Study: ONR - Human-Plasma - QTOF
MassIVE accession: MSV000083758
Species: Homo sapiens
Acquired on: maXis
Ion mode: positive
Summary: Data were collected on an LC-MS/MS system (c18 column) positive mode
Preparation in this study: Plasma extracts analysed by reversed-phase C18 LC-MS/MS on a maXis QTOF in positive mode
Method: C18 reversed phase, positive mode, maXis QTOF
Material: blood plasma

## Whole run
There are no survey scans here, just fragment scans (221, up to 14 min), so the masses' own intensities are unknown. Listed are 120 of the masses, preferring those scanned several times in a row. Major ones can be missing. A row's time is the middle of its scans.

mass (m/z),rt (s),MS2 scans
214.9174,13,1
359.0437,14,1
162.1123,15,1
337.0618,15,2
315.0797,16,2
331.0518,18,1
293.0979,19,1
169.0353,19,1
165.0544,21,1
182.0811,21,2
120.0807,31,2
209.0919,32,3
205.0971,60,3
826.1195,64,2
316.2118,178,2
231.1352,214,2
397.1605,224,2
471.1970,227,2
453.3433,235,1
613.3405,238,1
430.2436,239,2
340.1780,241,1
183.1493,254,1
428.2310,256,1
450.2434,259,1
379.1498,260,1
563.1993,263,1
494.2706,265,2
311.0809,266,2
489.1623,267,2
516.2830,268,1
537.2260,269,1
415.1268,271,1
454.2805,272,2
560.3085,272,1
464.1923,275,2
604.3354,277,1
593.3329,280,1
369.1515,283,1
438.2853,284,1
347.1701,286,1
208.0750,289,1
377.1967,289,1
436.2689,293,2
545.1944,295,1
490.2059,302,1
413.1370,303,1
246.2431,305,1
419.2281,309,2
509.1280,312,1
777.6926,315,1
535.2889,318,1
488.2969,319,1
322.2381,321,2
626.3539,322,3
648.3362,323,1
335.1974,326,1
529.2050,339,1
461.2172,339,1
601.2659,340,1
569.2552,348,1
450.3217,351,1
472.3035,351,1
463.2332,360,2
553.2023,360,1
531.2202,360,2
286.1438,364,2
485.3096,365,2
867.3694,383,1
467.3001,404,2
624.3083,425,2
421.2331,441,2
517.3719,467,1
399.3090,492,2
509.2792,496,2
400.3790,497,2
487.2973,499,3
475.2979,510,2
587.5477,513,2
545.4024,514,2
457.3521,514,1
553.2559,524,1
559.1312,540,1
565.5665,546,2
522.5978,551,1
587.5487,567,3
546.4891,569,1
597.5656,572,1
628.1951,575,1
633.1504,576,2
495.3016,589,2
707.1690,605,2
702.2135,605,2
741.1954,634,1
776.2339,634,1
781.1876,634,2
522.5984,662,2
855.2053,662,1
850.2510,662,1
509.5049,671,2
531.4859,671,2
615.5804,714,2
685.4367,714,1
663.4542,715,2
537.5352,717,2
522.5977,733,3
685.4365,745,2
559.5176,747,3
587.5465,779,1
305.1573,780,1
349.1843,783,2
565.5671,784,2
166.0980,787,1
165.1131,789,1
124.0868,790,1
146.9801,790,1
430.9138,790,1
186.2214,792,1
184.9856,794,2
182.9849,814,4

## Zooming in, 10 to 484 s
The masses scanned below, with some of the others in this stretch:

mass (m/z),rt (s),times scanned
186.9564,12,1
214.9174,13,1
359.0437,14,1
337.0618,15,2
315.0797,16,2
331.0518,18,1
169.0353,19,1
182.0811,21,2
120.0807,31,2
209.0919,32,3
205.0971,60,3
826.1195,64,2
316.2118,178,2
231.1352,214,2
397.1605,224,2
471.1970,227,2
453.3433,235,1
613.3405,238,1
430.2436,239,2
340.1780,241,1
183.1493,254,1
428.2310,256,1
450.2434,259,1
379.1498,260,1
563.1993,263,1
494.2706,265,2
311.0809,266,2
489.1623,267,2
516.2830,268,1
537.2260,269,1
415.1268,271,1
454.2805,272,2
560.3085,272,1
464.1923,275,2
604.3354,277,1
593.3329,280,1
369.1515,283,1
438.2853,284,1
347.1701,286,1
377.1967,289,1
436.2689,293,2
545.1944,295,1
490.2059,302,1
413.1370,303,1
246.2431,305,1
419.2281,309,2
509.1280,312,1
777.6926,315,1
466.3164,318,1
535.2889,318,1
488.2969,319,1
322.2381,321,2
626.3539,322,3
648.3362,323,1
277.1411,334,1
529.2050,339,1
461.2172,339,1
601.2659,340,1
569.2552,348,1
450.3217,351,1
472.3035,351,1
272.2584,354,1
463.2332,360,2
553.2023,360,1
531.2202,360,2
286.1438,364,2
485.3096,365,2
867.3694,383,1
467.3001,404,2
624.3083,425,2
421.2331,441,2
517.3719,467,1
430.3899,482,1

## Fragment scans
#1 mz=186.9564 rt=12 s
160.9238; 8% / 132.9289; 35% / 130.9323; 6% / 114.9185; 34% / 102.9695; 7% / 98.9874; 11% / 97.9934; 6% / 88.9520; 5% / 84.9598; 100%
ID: Likely inorganic or metal-containing ion. (p = 0.80)

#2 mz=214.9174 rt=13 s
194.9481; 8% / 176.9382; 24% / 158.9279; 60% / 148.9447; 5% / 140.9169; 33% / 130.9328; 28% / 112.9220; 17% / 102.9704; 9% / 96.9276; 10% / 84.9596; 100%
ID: Likely inorganic or metal-containing ion. (p = 0.80)

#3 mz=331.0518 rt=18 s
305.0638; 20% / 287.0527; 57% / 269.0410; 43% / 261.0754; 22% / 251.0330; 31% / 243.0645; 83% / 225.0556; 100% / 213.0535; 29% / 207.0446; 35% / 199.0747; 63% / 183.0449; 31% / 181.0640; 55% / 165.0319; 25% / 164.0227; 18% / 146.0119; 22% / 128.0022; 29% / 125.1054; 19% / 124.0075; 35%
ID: Likely calcium adduct ion: CaC12H19O6S+. (p = 0.72)

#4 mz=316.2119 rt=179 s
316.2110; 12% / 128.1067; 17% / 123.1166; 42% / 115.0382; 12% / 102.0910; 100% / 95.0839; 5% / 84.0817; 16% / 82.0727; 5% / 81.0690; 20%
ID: Ion C16H30NO5+, likely [M+H]+ of C16H29NO5; structure open. (p = 0.90).
Candidates for C16H29NO5 [M+H]+, with the chance of each: COC(=O)CCC(=O)OCCN1C(C)(C)CC(O)CC1(C)C, p=11%; CC1(C)CC(OC(=O)CCCC(=O)O)CC(C)(C)N1CCO (in silico), p=3%; COC(=O)CCC(=O)OC1CC(C)(C)N(CCO)C(C)(C)C1 (in silico), p=3%; none of these, p=83%
Peaks: 81.0690 = C6H9+; 102.0910 = C5H12NO+; 115.0382 = C5H7O3+; 123.1166 = C9H15+; 128.1067 = C7H14NO+; 316.2110 = C16H30NO5+ precursor

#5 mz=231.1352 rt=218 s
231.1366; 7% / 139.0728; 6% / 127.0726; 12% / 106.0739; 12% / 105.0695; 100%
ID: Ion C11H15N6+, likely [M+H]+ of C11H14N6; structure open. (p = 0.79).
Candidates for C11H14N6 [M+H]+, with the chance of each: 2-N-[(2-methylphenyl)methyl]-1,3,5-triazine-2,4,6-triamine, Cc1ccccc1CNc1nc(N)nc(N)n1, p=50%; 2-N-[(4-methylphenyl)methyl]-1,3,5-triazine-2,4,6-triamine, Cc1ccc(CNc2nc(N)nc(N)n2)cc1, p=4%; none of these, p=46%

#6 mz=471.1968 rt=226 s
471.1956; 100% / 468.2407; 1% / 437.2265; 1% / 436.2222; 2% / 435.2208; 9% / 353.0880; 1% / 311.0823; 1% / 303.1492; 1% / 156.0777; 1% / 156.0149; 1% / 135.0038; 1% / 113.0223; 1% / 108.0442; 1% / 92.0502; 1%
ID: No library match. No confident formula. Mass differences fit HCl to 435.2208. By mass alone: 108.0442 C6H6NO+.

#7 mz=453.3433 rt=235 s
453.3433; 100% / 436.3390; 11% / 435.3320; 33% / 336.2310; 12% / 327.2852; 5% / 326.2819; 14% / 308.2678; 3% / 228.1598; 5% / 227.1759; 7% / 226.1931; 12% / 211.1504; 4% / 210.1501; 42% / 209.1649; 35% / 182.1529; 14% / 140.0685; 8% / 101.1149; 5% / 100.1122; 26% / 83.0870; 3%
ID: Ion formula C24H45N4O4+; adduct and structure open. (p = 1.00).
Peaks: 100.1122 = C6H14N+; 140.0685 = C5H8N4O+•; 209.1649 = C12H21N2O+; 227.1759 = C12H23N2O2+; 228.1598 = C12H22NO3+; 435.3320 = C24H43N4O3+ (loss of H2O); 436.3390 = C24H44N4O3+•; 453.3433 = C24H45N4O4+ precursor

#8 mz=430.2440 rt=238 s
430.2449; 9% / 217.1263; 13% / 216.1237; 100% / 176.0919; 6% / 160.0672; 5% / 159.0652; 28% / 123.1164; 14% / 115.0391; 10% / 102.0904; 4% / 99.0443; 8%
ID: [M+H]+ of C21H35NO8, probably COC(=O)CCC(=O)OCCN1C(C)(C)CC(OC(=O)CCC(=O)OC)CC1(C)C. (p = 0.78).
Candidates for C21H35NO8 [M+H]+, with the chance of each: COC(=O)CCC(=O)OCCN1C(C)(C)CC(OC(=O)CCC(=O)OC)CC1(C)C, p=78%; none of these, p=22%
Peaks: 99.0443 = C5H7O2+; 102.0904 = C5H12NO+; 115.0391 = C5H7O3+; 123.1164 = C9H15+; 159.0652 = C7H11O4+; 176.0919 = C7H14NO4+; 216.1237 = C10H18NO4+; 430.2449 = C21H36NO8+ precursor

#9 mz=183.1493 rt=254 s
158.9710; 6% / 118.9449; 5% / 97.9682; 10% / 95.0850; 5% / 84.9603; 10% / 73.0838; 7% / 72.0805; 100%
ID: Tentative composition C10H19N2O+. (p = 0.84).
Peaks: 72.0805 = C4H10N+; 95.0850 = C7H11+ (loss of C3H8N2O)

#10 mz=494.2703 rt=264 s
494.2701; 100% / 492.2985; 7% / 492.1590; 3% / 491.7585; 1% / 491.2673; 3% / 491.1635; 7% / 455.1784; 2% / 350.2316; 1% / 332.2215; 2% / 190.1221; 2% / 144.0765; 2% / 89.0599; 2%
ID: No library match. No confident formula. By mass alone: 144.0765 C5H10N3O2+, 89.0599 C4H9O2+. Commonly read as 89.0599 (polyethylene glycol unit), though other structures fit.

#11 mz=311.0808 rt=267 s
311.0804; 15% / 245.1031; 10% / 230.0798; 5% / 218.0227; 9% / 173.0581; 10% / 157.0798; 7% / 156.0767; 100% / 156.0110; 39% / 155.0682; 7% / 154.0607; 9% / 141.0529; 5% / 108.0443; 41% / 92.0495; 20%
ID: [M+H]+ of C12H14N4O4S, probably Sulfadimethoxine, COc1cc(NS(=O)(=O)c2ccc(N)cc2)nc(OC)n1. (p = 0.79). Class: Benzene and substituted derivatives.
Candidates for C12H14N4O4S [M+H]+, with the chance of each: Sulfadimethoxine, COc1cc(NS(=O)(=O)c2ccc(N)cc2)nc(OC)n1, p=79%; sulphamoprine, COc1cc(OC)nc(NS(=O)(=O)c2ccc(N)cc2)n1, p=9%; Sulfadoxine, COc1ncnc(NS(=O)(=O)c2ccc(N)cc2)c1OC, p=5%; none of these, p=7%
Peaks: 92.0495 = C6H6N+; 108.0443 = C6H6NO+; 154.0607 = C6H8N3O2+; 156.0110 = C6H6NO2S+; 156.0767 = C6H10N3O2+; 218.0227 = C6H8N3O4S+ (loss of C6H7N); 245.1031 = C12H13N4O2+ (loss of H2O2S); 311.0804 = C12H15N4O4S+ precursor

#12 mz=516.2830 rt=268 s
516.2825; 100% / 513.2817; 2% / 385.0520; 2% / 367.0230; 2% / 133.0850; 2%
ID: Tentative composition C22H46NO10S+. A better scan would help confirm this.

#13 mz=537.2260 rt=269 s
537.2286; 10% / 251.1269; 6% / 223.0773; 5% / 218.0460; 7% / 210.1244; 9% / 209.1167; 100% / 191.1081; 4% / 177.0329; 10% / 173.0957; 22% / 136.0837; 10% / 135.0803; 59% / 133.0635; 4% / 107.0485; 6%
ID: Ion C26H37N2O8S+, likely [M+H]+ of C26H36N2O8S; structure open. (p = 0.80).
Candidates for C26H36N2O8S [M+H]+, with the chance of each: CC(C)(c1ccc(OCC(O)CO)cc1)c1ccc(OCC(O)CSCC(N)C(=O)NCC(=O)O)cc1 (in silico), p=16%; none of these, p=84%
Peaks: 107.0485 = C7H7O+; 135.0803 = C9H11O+; 173.0957 = C12H13O+; 209.1167 = C12H17O3+; 251.1269 = C14H19O4+; 537.2286 = C26H37N2O8S+ precursor

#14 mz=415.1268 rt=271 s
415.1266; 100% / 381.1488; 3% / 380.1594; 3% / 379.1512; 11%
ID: Tentative composition C25H25ClNaS+. A better scan would help confirm this.

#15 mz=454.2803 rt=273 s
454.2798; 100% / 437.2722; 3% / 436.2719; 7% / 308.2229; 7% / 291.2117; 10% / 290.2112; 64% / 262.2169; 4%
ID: Ion C24H40NO7+, likely [M+H]+ of C24H39NO7; structure open. (p = 0.87).
Peaks: 262.2169 = C17H28NO+; 290.2112 = C18H28NO2+; 308.2229 = C18H30NO3+; 454.2798 = C24H40NO7+ precursor

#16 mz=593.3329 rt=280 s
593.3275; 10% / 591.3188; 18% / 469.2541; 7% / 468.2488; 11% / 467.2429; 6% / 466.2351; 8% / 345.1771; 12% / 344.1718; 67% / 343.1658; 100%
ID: Ion C33H45N4O6+, likely [M+H]+ of C33H44N4O6; structure open. (p = 0.88).
Candidates for C33H44N4O6 [M+H]+, with the chance of each: CCC1=C(C)C(=O)NC1CC1=NC(=Cc2[nH]c(CC3NC(=O)C(CC)C3C)c(C)c2CCC(=O)O)C(CCC(=O)O)=C1C (in silico), p=12%; CCC=C(C)C(Cc1[nH]c(C=C2N=C(CC3NC(=O)C(C)=C3CC)C(C)=C2CCC(=O)O)c(CCC(=O)O)c1C)NC=O, p=4%; none of these, p=84%
Peaks: 343.1658 = C19H23N2O4+; 344.1718 = C19H24N2O4+•; 467.2429 = C28H35O6+; 468.2488 = C26H34N3O5+; 593.3275 = C33H45N4O6+ precursor

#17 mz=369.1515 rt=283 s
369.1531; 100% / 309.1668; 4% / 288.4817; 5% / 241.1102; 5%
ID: Ion formula C16H26NaO8+; adduct and structure open. Another ion of the same compound would help confirm this.

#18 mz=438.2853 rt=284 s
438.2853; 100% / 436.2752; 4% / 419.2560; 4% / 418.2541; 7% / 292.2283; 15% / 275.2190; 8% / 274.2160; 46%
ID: Tentative composition C24H40NO6+. (p = 0.57).
Peaks: 274.2160 = C18H28NO+; 438.2853 = C24H40NO6+ precursor

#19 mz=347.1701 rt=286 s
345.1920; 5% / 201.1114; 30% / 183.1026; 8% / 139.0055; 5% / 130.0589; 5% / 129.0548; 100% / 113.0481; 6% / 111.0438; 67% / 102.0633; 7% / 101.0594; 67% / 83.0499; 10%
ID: Ion C16H27O8+, likely [M+H]+ of C16H26O8; structure open. (p = 0.89).
Candidates for C16H26O8 [M+H]+, with the chance of each: 6-[4-(5-carboxypentanoyloxy)butoxy]-6-oxohexanoic acid, O=C(O)CCCCC(=O)OCCCCOC(=O)CCCCC(=O)O, p=46%; 6-[3-(5-carboxypentanoyloxy)butoxy]-6-oxohexanoic acid, CC(CCOC(=O)CCCCC(=O)O)OC(=O)CCCCC(=O)O, p=15%; CC(COC(=O)CCCCC(=O)O)COC(=O)CCCCC(=O)O, p=5%; none of these, p=34%
Peaks: 83.0499 = C5H7O+; 101.0594 = C5H9O2+; 111.0438 = C6H7O2+; 129.0548 = C6H9O3+; 201.1114 = C10H17O4+

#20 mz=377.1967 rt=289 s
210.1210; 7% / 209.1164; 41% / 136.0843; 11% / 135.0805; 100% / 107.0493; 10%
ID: [M+H]+ of C21H28O6, probably Bisphenol A bis(2,3-dihydroxypropyl) ether, CC(C)(c1ccc(OCC(O)CO)cc1)c1ccc(OCC(O)CO)cc1. (p = 0.85).
Candidates for C21H28O6 [M+H]+, with the chance of each: Bisphenol A bis(2,3-dihydroxypropyl) ether, CC(C)(c1ccc(OCC(O)CO)cc1)c1ccc(OCC(O)CO)cc1, p=85%; none of these, p=15%
Peaks: 107.0493 = C7H7O+; 135.0805 = C9H11O+; 209.1164 = C12H17O3+

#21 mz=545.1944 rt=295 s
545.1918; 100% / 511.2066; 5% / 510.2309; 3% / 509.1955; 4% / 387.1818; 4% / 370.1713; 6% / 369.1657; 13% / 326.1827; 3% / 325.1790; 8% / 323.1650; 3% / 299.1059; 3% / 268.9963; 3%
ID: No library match. Tentative formulas, best first: C27H33N2O8S+ 0.15. Mass differences fit H2S to 511.2066.

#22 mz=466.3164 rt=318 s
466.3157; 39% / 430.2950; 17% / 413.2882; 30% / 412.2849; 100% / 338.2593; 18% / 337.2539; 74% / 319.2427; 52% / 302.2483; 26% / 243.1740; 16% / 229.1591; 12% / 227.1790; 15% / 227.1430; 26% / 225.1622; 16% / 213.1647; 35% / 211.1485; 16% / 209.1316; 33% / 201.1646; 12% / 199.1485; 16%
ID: Tentatively glycocholic acid, CC(CCC(=O)NCC(=O)O)C1CCC2C3C(O)CC4CC(O)CCC4(C)C3CC(O)C12C (C26H43NO6, [M+H]+). (p = 0.55).
Candidates for C26H43NO6 [M+H]+, with the chance of each: glycocholic acid, CC(CCC(=O)NCC(=O)O)C1CCC2C3C(O)CC4CC(O)CCC4(C)C3CC(O)C12C, p=55%; CC(CCC(=O)NCC(=O)O)C1CCC2C3(O)CCC4CC(O)CCC4(C)C3CC(O)C12C, p=6%; none of these, p=39%
Peaks: 199.1485 = C15H19+; 201.1646 = C15H21+; 209.1316 = C16H17+; 211.1485 = C16H19+; 227.1430 = C16H19O+; 227.1790 = C17H23+; 229.1591 = C16H21O+; 243.1740 = C17H23O+; 302.2483 = C20H32NO+; 319.2427 = C24H31+; 412.2849 = C26H38NO3+ (loss of 3 H2O); 430.2950 = C26H40NO4+ (loss of 2 H2O); 466.3157 = C26H44NO6+ precursor

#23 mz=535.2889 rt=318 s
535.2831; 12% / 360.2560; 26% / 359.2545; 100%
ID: Ion C27H44NaO9+, likely [M+Na]+ of C27H44O9; structure open. (p = 0.90). Class: Steroids and steroid derivatives. A better scan would help confirm this.
Candidates for C27H44O9 [M+Na]+, with the chance of each: Pregnanetriol 3a-O-b-glucuronide, CC(O)C1(O)CCC2C3CCC4CC(OC5OC(C(=O)O)C(O)C(O)C5O)CCC4(C)C3CCC21C, p=8%; CC(O)C1CCC2C3CC(O)C4CC(OC5OC(C(=O)O)C(O)C(O)C5O)CCC4(C)C3CCC12C, p=4%; none of these, p=88%
Peaks: 359.2545 = C21H36NaO3+; 535.2831 = C27H44NaO9+ precursor

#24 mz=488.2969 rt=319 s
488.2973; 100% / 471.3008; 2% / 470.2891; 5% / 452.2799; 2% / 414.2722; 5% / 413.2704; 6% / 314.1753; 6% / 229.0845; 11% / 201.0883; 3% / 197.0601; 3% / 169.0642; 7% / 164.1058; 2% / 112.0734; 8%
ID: Comes out with scan 22, and together they fit one molecule, C26H43NO6, as [M+H]+ there and [M+Na]+ here. That would make the ion C26H43NNaO6+.
Peaks: 112.0734 = C4H11NNaO+; 169.0642 = C12H9O+; 197.0601 = C13H9O2+; 201.0883 = C11H14NaO2+; 414.2722 = C24H39NaO4+•; 470.2891 = C26H41NNaO5+ (loss of H2O); 488.2973 = C26H43NNaO6+ precursor

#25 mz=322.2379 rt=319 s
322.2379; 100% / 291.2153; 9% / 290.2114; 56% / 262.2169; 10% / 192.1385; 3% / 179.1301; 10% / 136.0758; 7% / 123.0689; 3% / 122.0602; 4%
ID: [M+H]+ of C19H31NO3; a weak lead is methyl 12-(5-hydroxy-6-methyl-2-pyridinyl)dodecanoate, COC(=O)CCCCCCCCCCCc1ccc(O)c(C)n1 or something close to it. (p = 0.51).
Candidates for C19H31NO3 [M+H]+, with the chance of each: methyl 12-(5-hydroxy-6-methyl-2-pyridinyl)dodecanoate, COC(=O)CCCCCCCCCCCc1ccc(O)c(C)n1, p=27%; none of these, p=73%
Peaks: 122.0602 = C7H8NO+; 136.0758 = C8H10NO+; 179.1301 = C11H17NO+•; 192.1385 = C12H18NO+; 262.2169 = C17H28NO+ (loss of C2H4O2); 290.2114 = C18H28NO2+ (loss of CH4O); 322.2379 = C19H32NO3+ precursor

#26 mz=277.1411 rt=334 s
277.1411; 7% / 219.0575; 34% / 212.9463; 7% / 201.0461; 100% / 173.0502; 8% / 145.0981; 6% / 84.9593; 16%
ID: Ion formula C14H22NaO4+; adduct and structure open. Another ion of the same compound would help confirm this. Some main peaks are unassigned, so the spectrum may be mixed.

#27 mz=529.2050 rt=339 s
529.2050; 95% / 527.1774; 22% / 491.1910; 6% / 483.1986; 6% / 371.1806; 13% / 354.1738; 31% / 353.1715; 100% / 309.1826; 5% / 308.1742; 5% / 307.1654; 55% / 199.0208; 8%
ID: Tentative composition C26H34NaO10+. Another ion of the same compound would help confirm this. (p = 0.75).
Peaks: 199.0208 = C6H8NaO6+; 307.1654 = C19H24NaO2+; 309.1826 = C19H26NaO2+; 353.1715 = C20H26NaO4+; 483.1986 = C25H32NaO8+ (loss of CH2O2); 491.1910 = C25H31O10+ (loss of CH3Na); 529.2050 = C26H34NaO10+ precursor

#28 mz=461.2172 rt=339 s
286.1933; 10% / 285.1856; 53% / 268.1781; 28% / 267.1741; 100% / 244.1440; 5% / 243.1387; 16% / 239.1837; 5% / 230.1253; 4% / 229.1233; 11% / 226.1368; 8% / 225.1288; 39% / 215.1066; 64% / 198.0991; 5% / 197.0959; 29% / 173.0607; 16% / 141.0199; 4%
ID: Ion C25H33O8+, likely [M+H]+ of C25H32O8; structure open. (p = 0.86).
Peaks: 197.0959 = C14H13O+; 215.1066 = C14H15O2+; 243.1387 = C16H19O2+; 267.1741 = C19H23O+; 285.1856 = C19H25O2+

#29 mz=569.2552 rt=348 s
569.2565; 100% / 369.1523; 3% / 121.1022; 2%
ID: Ion C26H42NaO12+, likely [M+Na]+ of C26H42O12; structure open. Another ion of the same compound would help confirm this. (p = 0.71).
Peaks: 369.1523 = C16H26NaO8+; 569.2565 = C26H42NaO12+ precursor

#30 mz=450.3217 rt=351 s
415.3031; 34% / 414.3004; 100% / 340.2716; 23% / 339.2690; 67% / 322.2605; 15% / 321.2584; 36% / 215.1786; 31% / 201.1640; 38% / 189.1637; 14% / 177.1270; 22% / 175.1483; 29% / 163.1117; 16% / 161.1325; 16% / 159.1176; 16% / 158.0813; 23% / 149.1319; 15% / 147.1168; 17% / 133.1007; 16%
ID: [M+H]+ of C26H43NO5, probably Glycoursodeoxycholic acid, CC(CCC(=O)NCC(=O)O)C1CCC2C3C(O)CC4CC(O)CCC4(C)C3CCC12C. (p = 0.84).
Candidates for C26H43NO5 [M+H]+, with the chance of each: Glycoursodeoxycholic acid, CC(CCC(=O)NCC(=O)O)C1CCC2C3C(O)CC4CC(O)CCC4(C)C3CCC12C, p=84%; glycodeoxycholic acid, CC(CCC(=O)NCC(=O)O)C1CCC2C3CCC4CC(O)CCC4(C)C3CC(O)C12C, p=3%; none of these, p=13%
Peaks: 133.1007 = C10H13+; 147.1168 = C11H15+; 149.1319 = C11H17+; 158.0813 = C7H12NO3+; 159.1176 = C12H15+; 161.1325 = C12H17+; 163.1117 = C11H15O+; 175.1483 = C13H19+; 177.1270 = C12H17O+; 189.1637 = C14H21+; 201.1640 = C15H21+; 215.1786 = C16H23+; 321.2584 = C24H33+; 339.2690 = C24H35O+; 414.3004 = C26H40NO3+ (loss of 2 H2O)

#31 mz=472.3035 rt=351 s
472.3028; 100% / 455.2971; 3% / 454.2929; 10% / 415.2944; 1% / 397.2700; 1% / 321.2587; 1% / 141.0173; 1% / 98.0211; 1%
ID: Appears at about the same time as scan 30, and together they fit one molecule, C26H43NO5, as [M+H]+ there and [M+Na]+ here. Likely Glycoursodeoxycholic acid, CC(CCC(=O)NCC(=O)O)C1CCC2C3C(O)CC4CC(O)CCC4(C)C3CCC12C or a close isomer (C26H43NO5, [M+Na]+). (p = 0.79).
Candidates for C26H43NO5 [M+Na]+, with the chance of each: Glycoursodeoxycholic acid, CC(CCC(=O)NCC(=O)O)C1CCC2C3C(O)CC4CC(O)CCC4(C)C3CCC12C, p=22%; Glycohyodeoxycholic acid, CC(CCC(=O)NCC(=O)O)C1CCC2C3CC(O)C4CC(O)CCC4(C)C3CCC12C, p=7%; glycodeoxycholic acid, CC(CCC(=O)NCC(=O)O)C1CCC2C3CCC4CC(O)CCC4(C)C3CC(O)C12C, p=6%; none of these, p=65%
Peaks: 98.0211 = C2H5NNaO2+; 141.0173 = C6H5O4+; 321.2587 = C24H33+; 397.2700 = C24H38NaO3+ (loss of C2H5NO2); 454.2929 = C26H41NNaO4+ (loss of H2O); 472.3028 = C26H43NNaO5+ precursor

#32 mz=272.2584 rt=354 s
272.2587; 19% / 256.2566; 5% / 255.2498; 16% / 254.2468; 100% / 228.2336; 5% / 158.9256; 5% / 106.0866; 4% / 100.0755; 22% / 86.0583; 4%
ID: Ion C16H34NO2+, likely [M+H]+ of C16H33NO2; structure open. (p = 0.80).
Candidates for C16H33NO2 [M+H]+, with the chance of each: CCCCCCCCCCCCN1CCOC(O)C1 (in silico), p=11%; none of these, p=89%
Peaks: 100.0755 = C5H10NO+; 106.0866 = C4H12NO2+; 254.2468 = C16H32NO+ (loss of H2O); 272.2587 = C16H34NO2+ precursor

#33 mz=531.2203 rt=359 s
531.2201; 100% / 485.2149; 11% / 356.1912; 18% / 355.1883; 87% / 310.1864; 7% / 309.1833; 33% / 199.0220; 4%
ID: Ion C26H36NaO10+, likely [M+Na]+ of C26H36O10; structure open. (p = 0.90).
Peaks: 199.0220 = C6H8NaO6+; 309.1833 = C19H26NaO2+; 355.1883 = C20H28NaO4+; 485.2149 = C25H34NaO8+ (loss of CH2O2); 531.2201 = C26H36NaO10+ precursor

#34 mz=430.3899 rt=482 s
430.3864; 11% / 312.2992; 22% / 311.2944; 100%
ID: Tentative composition C25H52NO4+. (p = 0.80).
Candidates, with the chance of each: bis(2-hydroxyethyl)-methyl-(2-octadecanoyloxyethyl)azanium, CCCCCCCCCCCCCCCCCC(=O)OCC[N+](C)(CCO)CCO as [M]+, p=23%; 2-(2-prop-2-enoxyethoxy)ethyl octadecanoate, C=CCOCCOCCOC(=O)CCCCCCCCCCCCCCCCC as [M+NH4]+, p=7%; none of these, p=70%
Peaks: 311.2944 = C20H39O2+; 430.3864 = C25H52NO4+ precursor

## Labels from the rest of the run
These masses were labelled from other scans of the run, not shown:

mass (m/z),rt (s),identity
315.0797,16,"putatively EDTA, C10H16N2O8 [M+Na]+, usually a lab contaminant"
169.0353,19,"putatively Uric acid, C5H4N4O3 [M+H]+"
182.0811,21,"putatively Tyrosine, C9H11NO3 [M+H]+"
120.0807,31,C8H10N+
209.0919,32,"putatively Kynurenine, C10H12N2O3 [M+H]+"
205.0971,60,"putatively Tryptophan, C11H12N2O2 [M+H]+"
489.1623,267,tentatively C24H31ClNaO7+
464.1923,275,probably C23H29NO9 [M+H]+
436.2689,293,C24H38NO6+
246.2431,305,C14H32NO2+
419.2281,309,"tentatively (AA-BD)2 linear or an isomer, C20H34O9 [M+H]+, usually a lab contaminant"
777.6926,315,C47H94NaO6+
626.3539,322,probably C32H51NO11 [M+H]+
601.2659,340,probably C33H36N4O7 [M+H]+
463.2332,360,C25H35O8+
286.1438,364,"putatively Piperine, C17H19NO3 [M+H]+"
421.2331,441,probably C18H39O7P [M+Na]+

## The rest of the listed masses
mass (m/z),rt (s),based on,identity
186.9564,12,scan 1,probably an inorganic or metal-containing ion
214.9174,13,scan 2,probably an inorganic or metal-containing ion
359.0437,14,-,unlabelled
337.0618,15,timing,"probably [M+2Na-H]+ of the molecule that gives 315.0797 (putatively EDTA), usually a lab contaminant"
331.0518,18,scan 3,probably a calcium adduct ion
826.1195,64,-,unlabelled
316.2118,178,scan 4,probably C16H29NO5 [M+H]+
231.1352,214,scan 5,probably C11H14N6 [M+H]+
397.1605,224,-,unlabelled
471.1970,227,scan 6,unlabelled
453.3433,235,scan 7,C24H45N4O4+
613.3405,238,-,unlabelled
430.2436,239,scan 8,"likely COC(=O)CCC(=O)OCCN1C(C)(C)CC(OC(=O)CCC(=O)OC)CC1(C)C, C21H35NO8 [M+H]+, usually a lab contaminant"
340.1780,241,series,"likely a PEG-type polymer or detergent, in a series with steps of C2H4O"
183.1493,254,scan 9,tentatively C10H19N2O+
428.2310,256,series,"likely a PEG-type polymer or detergent, in a series with steps of C2H4O"
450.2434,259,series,"likely a PEG-type polymer or detergent, in a series with steps of C2H4O"
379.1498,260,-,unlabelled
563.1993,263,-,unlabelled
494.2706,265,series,"likely a PEG-type polymer or detergent, in a series with steps of C2H4O"
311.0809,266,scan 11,"likely Sulfadimethoxine, C12H14N4O4S [M+H]+, often an added standard"
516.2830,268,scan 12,"tentatively C22H46NO10S+, in a PEG-type series, so probably a contaminant"
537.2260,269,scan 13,probably C26H36N2O8S [M+H]+
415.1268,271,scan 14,tentatively C25H25ClNaS+
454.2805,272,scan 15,probably C24H39NO7 [M+H]+
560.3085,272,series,"likely a PEG-type polymer or detergent, in a series with steps of C2H4O"
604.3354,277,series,"likely a PEG-type polymer or detergent, in a series with steps of C2H4O"
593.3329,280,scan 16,probably C33H44N4O6 [M+H]+
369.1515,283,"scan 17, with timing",probably [M+Na]+ of the molecule that gives 347.1701 (C16H26O8)
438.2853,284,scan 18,tentatively C24H40NO6+
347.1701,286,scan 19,probably C16H26O8 [M+H]+
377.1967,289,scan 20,"likely Bisphenol A bis(2,3-dihydroxypropyl) ether, C21H28O6 [M+H]+, usually a lab contaminant"
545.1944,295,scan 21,unlabelled
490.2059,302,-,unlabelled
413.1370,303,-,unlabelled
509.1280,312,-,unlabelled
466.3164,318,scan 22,"tentatively glycocholic acid, C26H43NO6 [M+H]+"
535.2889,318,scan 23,probably C27H44O9 [M+Na]+
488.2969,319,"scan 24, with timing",probably [M+Na]+ of the molecule that gives 466.3164 (tentatively glycocholic acid)
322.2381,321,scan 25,"tentatively methyl 12-(5-hydroxy-6-methyl-2-pyridinyl)dodecanoate or an isomer, C19H31NO3 [M+H]+"
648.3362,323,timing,probably [M+Na]+ of the molecule that gives 626.3539 (C32H51NO11)
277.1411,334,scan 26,probably C14H22NaO4+ (the spectrum may be mixed)
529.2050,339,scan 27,tentatively C26H34NaO10+
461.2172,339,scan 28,probably C25H32O8 [M+H]+
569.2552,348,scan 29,probably C26H42O12 [M+Na]+
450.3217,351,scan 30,"likely Glycoursodeoxycholic acid, C26H43NO5 [M+H]+"
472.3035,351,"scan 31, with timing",probably [M+Na]+ of the molecule that gives 450.3217 (likely Glycoursodeoxycholic acid)
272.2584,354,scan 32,probably C16H33NO2 [M+H]+
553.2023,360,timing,probably [M+2Na-H]+ of the molecule that gives 531.2202 (C26H36O10)
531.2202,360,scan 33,probably C26H36O10 [M+Na]+
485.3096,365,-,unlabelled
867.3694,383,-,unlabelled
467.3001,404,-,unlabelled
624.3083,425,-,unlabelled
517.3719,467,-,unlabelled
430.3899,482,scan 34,tentatively C25H52NO4+

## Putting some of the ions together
- At 16 s, 2 masses probably come from one molecule, putatively EDTA (C10H16N2O8), usually a lab contaminant: 315.0797 [M+Na]+ and 337.0618 [M+2Na-H]+.
- At 286 s, 2 masses probably come from one molecule, C16H26O8: 347.1701 [M+H]+ and 369.1515 [M+Na]+.
- At 318 s, 2 masses probably come from one molecule, tentatively glycocholic acid (C26H43NO6): 466.3164 [M+H]+ and 488.2969 [M+Na]+.
- At 322 s, 2 masses probably come from one molecule, C32H51NO11: 626.3539 [M+H]+ and 648.3362 [M+Na]+.
- At 351 s, 2 masses probably come from one molecule, likely Glycoursodeoxycholic acid (C26H43NO5): 450.3217 [M+H]+ and 472.3035 [M+Na]+.
- At 360 s, 2 masses probably come from one molecule, C26H36O10: 531.2202 [M+Na]+ and 553.2023 [M+2Na-H]+.